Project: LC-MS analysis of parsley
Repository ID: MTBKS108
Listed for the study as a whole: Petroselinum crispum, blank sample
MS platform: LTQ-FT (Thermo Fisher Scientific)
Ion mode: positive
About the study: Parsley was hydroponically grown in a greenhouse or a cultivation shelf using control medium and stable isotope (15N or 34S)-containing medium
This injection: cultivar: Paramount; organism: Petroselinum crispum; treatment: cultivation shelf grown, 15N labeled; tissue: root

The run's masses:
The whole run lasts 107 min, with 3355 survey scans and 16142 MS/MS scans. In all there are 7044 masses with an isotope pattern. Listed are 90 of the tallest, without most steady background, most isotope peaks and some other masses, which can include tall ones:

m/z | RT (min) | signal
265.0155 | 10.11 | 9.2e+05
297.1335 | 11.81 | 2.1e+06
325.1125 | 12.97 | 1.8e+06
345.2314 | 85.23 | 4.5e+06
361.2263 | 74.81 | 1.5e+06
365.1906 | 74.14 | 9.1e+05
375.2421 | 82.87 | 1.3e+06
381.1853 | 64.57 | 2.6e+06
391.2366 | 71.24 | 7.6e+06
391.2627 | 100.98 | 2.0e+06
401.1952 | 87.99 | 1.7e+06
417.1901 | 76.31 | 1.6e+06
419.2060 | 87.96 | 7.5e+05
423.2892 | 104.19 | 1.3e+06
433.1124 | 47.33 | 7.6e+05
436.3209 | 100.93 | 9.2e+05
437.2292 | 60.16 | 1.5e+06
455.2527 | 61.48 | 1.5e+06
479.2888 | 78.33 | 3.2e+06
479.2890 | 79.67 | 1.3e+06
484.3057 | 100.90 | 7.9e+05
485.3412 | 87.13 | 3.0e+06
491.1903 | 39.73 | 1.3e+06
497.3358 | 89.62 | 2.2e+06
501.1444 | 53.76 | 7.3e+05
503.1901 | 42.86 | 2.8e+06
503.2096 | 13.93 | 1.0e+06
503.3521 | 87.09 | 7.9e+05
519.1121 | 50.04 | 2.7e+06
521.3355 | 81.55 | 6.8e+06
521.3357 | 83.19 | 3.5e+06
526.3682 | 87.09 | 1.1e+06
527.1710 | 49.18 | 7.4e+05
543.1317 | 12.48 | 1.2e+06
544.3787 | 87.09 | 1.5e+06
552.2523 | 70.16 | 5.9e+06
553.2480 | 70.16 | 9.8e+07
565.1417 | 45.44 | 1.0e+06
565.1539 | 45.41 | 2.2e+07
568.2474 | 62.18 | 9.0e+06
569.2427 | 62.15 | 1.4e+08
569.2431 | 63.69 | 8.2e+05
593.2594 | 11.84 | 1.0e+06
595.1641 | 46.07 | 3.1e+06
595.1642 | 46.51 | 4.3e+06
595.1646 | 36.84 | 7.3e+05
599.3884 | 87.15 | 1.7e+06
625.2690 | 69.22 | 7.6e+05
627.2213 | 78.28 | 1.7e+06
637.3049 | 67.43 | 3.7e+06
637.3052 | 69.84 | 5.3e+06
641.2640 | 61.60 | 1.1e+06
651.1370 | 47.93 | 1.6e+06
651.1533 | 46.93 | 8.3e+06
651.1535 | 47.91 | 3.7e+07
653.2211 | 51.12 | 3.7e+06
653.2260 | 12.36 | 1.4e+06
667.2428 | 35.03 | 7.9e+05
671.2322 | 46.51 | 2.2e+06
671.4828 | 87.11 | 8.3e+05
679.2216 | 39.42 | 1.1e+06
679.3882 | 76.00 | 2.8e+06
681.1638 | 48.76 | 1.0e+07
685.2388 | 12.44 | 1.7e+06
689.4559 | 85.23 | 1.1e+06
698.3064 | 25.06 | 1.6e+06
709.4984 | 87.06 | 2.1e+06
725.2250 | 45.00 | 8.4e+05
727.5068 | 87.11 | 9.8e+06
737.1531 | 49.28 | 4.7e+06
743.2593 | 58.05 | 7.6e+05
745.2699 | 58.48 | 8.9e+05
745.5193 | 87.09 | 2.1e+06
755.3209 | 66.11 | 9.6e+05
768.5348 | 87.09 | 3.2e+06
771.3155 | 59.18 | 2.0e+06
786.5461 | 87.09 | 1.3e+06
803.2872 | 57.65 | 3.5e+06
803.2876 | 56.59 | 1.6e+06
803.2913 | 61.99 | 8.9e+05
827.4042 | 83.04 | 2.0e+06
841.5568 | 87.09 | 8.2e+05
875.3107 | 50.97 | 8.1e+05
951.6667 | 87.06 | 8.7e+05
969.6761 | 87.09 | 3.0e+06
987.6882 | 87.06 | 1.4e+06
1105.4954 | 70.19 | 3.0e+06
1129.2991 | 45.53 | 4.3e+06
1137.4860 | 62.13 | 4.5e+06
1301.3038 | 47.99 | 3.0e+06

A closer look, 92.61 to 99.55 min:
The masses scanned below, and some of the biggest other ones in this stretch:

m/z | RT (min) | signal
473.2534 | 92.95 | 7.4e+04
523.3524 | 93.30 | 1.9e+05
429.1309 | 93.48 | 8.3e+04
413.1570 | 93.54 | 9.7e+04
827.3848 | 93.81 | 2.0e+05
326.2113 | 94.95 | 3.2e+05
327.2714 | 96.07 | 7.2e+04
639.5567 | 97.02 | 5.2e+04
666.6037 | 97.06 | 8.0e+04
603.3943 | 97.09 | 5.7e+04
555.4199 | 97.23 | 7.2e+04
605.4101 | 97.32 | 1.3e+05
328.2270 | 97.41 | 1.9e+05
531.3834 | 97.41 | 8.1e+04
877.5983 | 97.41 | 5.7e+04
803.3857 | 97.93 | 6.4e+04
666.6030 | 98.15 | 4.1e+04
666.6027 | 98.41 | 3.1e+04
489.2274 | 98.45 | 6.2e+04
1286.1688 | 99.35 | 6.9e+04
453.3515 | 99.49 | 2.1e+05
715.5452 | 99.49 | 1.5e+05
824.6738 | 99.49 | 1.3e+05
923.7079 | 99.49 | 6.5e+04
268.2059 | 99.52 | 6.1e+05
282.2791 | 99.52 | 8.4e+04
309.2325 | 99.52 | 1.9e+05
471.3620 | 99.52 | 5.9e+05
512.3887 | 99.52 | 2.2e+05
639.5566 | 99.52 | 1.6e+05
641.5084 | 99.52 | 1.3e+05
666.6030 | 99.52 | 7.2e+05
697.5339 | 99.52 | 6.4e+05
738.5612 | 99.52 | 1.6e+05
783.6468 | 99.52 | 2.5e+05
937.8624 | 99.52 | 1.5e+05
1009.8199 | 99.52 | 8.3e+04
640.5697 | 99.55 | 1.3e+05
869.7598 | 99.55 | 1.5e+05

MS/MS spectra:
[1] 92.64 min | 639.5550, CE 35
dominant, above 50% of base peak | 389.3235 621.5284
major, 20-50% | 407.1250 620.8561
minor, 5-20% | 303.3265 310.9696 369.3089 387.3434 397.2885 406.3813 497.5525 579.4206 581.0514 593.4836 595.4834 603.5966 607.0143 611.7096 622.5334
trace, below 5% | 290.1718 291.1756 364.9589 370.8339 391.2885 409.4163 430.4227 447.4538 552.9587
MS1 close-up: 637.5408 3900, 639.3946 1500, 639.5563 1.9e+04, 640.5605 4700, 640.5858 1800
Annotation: Tentative composition C39H75O6+. A better scan would help confirm this. Much of the strong signal is not assigned to this ion.

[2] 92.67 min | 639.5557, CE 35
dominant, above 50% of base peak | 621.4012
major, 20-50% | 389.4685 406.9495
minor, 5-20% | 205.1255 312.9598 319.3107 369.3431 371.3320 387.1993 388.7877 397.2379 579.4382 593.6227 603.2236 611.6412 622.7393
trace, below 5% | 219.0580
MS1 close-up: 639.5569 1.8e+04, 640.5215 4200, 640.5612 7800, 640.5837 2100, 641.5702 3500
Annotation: Tentative composition C39H75O6+. A better scan would help confirm this. Much of the strong signal is not assigned to this ion.

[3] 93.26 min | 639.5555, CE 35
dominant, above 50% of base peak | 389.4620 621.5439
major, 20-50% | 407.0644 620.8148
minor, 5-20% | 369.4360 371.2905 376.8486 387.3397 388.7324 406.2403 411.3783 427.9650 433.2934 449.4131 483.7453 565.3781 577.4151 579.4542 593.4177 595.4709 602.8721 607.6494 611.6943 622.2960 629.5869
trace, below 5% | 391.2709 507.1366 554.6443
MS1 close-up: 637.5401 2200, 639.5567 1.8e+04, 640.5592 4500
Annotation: Tentative composition C39H75O6+. Much of the strong signal is not assigned to this ion.

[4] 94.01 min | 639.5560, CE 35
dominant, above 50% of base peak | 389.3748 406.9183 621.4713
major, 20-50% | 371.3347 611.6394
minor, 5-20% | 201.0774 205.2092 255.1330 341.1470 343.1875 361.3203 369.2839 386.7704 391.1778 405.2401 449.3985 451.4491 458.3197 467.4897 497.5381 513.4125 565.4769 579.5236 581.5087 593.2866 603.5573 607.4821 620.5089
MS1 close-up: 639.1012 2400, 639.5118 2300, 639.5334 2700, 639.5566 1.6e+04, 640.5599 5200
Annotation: Tentative composition C39H75O6+. A better scan would help confirm this. Much of the strong signal is not assigned to this ion.

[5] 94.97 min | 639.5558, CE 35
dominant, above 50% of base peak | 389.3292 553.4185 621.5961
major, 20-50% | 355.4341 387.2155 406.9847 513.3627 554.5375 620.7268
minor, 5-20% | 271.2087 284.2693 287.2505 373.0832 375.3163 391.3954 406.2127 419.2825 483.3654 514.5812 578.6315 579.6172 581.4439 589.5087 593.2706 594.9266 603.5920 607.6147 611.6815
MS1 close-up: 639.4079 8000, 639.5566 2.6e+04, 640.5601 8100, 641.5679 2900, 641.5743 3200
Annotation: Tentative composition C39H75O6+. A better scan would help confirm this. Much of the strong signal is not assigned to this ion.

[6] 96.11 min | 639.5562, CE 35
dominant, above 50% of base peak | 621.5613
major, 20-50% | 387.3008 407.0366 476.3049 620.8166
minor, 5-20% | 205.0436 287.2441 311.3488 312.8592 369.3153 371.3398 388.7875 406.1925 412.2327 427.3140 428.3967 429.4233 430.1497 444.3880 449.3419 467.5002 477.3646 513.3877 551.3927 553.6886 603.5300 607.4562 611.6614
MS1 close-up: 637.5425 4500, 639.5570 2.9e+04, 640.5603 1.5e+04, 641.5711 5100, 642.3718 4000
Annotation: Tentative composition C39H75O6+. A better scan would help confirm this. Much of the strong signal is not assigned to this ion.

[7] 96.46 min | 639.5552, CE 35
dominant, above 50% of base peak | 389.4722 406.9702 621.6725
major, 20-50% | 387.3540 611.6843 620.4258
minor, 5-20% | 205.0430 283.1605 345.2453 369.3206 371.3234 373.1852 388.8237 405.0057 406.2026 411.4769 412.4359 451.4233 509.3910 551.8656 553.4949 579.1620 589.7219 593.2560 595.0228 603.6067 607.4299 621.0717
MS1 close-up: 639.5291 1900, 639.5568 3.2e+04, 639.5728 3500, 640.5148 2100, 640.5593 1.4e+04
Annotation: Tentative composition C39H75O6+. A better scan would help confirm this. Much of the strong signal is not assigned to this ion.

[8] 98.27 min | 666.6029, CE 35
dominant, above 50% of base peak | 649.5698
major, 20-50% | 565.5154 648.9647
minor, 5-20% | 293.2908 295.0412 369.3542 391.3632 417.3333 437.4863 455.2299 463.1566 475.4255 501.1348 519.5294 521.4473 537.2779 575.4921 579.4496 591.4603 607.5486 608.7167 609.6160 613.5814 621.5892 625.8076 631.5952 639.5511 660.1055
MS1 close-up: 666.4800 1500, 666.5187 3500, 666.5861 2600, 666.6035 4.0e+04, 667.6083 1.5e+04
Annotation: Tentative composition C41H80NO5+. A better scan would help confirm this.

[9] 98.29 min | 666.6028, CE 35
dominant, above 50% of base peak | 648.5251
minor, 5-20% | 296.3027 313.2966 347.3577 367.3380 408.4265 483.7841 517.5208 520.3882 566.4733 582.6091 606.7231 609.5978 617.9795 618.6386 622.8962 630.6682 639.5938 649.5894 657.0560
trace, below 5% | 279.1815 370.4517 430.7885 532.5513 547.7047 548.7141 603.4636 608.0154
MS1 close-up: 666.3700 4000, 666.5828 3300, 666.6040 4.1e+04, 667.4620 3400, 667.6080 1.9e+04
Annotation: Tentative composition C41H80NO5+. A better scan would help confirm this. Much of the strong signal is not assigned to this ion.

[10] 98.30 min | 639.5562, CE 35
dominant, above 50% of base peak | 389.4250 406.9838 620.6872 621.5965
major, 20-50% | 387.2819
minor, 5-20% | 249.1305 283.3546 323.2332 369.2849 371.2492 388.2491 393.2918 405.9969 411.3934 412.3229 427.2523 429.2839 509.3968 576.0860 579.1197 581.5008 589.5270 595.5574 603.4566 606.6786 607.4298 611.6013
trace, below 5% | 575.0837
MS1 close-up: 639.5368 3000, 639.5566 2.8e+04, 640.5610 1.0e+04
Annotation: Tentative composition C39H75O6+. A better scan would help confirm this. Much of the strong signal is not assigned to this ion.

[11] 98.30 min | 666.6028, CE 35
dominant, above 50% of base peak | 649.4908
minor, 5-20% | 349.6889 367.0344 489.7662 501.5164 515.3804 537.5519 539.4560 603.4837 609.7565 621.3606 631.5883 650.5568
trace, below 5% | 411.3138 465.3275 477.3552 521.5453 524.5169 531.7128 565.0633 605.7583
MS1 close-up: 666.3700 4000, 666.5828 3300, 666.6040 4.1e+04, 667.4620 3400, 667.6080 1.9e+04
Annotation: Tentative composition C41H80NO5+. A better scan would help confirm this. Much of the strong signal is not assigned to this ion.

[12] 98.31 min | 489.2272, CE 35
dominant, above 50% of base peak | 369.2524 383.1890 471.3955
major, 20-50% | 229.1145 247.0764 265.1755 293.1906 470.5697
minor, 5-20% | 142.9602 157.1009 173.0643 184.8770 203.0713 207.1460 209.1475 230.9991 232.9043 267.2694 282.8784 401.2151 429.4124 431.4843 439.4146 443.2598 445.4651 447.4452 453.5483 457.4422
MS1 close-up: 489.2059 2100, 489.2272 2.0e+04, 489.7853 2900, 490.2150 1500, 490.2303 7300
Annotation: Fragments with one fitting formula: 157.1009 C12H13+. Formula: undetermined. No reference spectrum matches.

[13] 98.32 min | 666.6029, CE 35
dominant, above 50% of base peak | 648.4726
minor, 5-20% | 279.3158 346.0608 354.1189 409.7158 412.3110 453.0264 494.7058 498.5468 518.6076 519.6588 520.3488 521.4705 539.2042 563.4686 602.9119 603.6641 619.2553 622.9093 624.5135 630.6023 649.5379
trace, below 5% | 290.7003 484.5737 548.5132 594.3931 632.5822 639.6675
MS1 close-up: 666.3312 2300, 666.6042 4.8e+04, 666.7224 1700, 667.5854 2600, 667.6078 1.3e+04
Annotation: Tentative composition C41H80NO5+. A better scan would help confirm this. Much of the strong signal is not assigned to this ion.

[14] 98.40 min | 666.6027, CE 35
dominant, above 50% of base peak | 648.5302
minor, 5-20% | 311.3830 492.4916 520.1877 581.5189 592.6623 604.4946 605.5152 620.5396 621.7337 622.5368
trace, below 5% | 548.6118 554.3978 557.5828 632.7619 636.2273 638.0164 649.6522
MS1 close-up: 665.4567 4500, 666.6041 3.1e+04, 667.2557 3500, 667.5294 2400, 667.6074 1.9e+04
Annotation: Tentative composition C41H80NO5+. A better scan would help confirm this. Much of the strong signal is not assigned to this ion.

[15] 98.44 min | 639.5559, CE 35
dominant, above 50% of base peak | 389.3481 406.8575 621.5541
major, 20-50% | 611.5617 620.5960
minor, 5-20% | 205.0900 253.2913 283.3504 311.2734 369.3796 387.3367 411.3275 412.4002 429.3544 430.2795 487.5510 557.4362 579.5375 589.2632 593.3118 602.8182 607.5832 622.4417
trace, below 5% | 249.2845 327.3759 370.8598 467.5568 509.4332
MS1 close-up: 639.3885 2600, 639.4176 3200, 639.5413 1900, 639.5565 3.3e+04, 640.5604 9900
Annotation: Tentative composition C39H75O6+. Much of the strong signal is not assigned to this ion.

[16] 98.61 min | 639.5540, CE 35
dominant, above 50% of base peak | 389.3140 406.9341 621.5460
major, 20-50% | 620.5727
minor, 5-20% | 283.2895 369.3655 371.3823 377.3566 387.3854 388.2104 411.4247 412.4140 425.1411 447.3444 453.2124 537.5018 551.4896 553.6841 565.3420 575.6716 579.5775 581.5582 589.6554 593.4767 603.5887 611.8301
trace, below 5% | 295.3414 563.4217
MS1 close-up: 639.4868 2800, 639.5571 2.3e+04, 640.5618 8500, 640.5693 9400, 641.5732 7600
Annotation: Tentative composition C39H75O6+. Much of the strong signal is not assigned to this ion.

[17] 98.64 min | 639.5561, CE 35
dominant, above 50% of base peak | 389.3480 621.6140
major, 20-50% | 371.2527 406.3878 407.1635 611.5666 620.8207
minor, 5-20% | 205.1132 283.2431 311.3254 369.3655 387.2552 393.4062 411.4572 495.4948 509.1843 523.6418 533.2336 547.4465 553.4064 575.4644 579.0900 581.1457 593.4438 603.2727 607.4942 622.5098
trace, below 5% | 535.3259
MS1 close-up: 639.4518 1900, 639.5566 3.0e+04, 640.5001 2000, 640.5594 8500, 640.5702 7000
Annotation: Tentative composition C39H75O6+. A better scan would help confirm this. Much of the strong signal is not assigned to this ion.

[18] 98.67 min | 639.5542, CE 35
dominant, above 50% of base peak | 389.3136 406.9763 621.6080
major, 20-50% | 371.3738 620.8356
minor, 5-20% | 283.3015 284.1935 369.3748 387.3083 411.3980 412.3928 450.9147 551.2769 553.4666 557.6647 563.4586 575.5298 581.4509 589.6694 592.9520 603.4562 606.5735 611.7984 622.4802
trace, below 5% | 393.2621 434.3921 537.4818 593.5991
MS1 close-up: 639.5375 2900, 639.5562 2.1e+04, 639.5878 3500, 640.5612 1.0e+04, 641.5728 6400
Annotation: Tentative composition C39H75O6+. A better scan would help confirm this. Much of the strong signal is not assigned to this ion.

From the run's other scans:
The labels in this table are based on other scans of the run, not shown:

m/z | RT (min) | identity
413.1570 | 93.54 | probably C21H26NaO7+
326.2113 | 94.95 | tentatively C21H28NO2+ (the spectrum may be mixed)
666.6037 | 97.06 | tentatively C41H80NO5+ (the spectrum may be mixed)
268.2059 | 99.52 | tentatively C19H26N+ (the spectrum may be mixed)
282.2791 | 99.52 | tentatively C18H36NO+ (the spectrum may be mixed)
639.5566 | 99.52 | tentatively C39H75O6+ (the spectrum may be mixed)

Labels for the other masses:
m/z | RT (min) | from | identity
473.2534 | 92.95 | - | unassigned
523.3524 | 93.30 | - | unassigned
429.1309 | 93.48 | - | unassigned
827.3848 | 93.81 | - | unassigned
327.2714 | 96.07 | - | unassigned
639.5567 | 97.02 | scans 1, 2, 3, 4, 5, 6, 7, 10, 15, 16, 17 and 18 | tentatively C39H75O6+ (the spectrum may be mixed)
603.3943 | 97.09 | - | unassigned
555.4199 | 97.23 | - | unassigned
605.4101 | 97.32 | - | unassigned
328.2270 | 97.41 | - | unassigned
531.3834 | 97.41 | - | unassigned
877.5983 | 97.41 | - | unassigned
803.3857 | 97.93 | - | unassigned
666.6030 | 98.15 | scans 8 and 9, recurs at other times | tentatively C41H80NO5+ (perhaps background, or a peak's tail)
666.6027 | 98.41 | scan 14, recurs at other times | tentatively C41H80NO5+ (the spectrum may be mixed) (perhaps background, or a peak's tail)
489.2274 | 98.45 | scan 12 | unassigned
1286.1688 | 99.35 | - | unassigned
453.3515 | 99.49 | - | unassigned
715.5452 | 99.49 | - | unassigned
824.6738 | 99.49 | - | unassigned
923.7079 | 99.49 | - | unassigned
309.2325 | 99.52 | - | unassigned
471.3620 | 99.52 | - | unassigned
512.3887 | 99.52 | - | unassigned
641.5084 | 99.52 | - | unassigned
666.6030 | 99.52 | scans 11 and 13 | tentatively C41H80NO5+ (the spectrum may be mixed)
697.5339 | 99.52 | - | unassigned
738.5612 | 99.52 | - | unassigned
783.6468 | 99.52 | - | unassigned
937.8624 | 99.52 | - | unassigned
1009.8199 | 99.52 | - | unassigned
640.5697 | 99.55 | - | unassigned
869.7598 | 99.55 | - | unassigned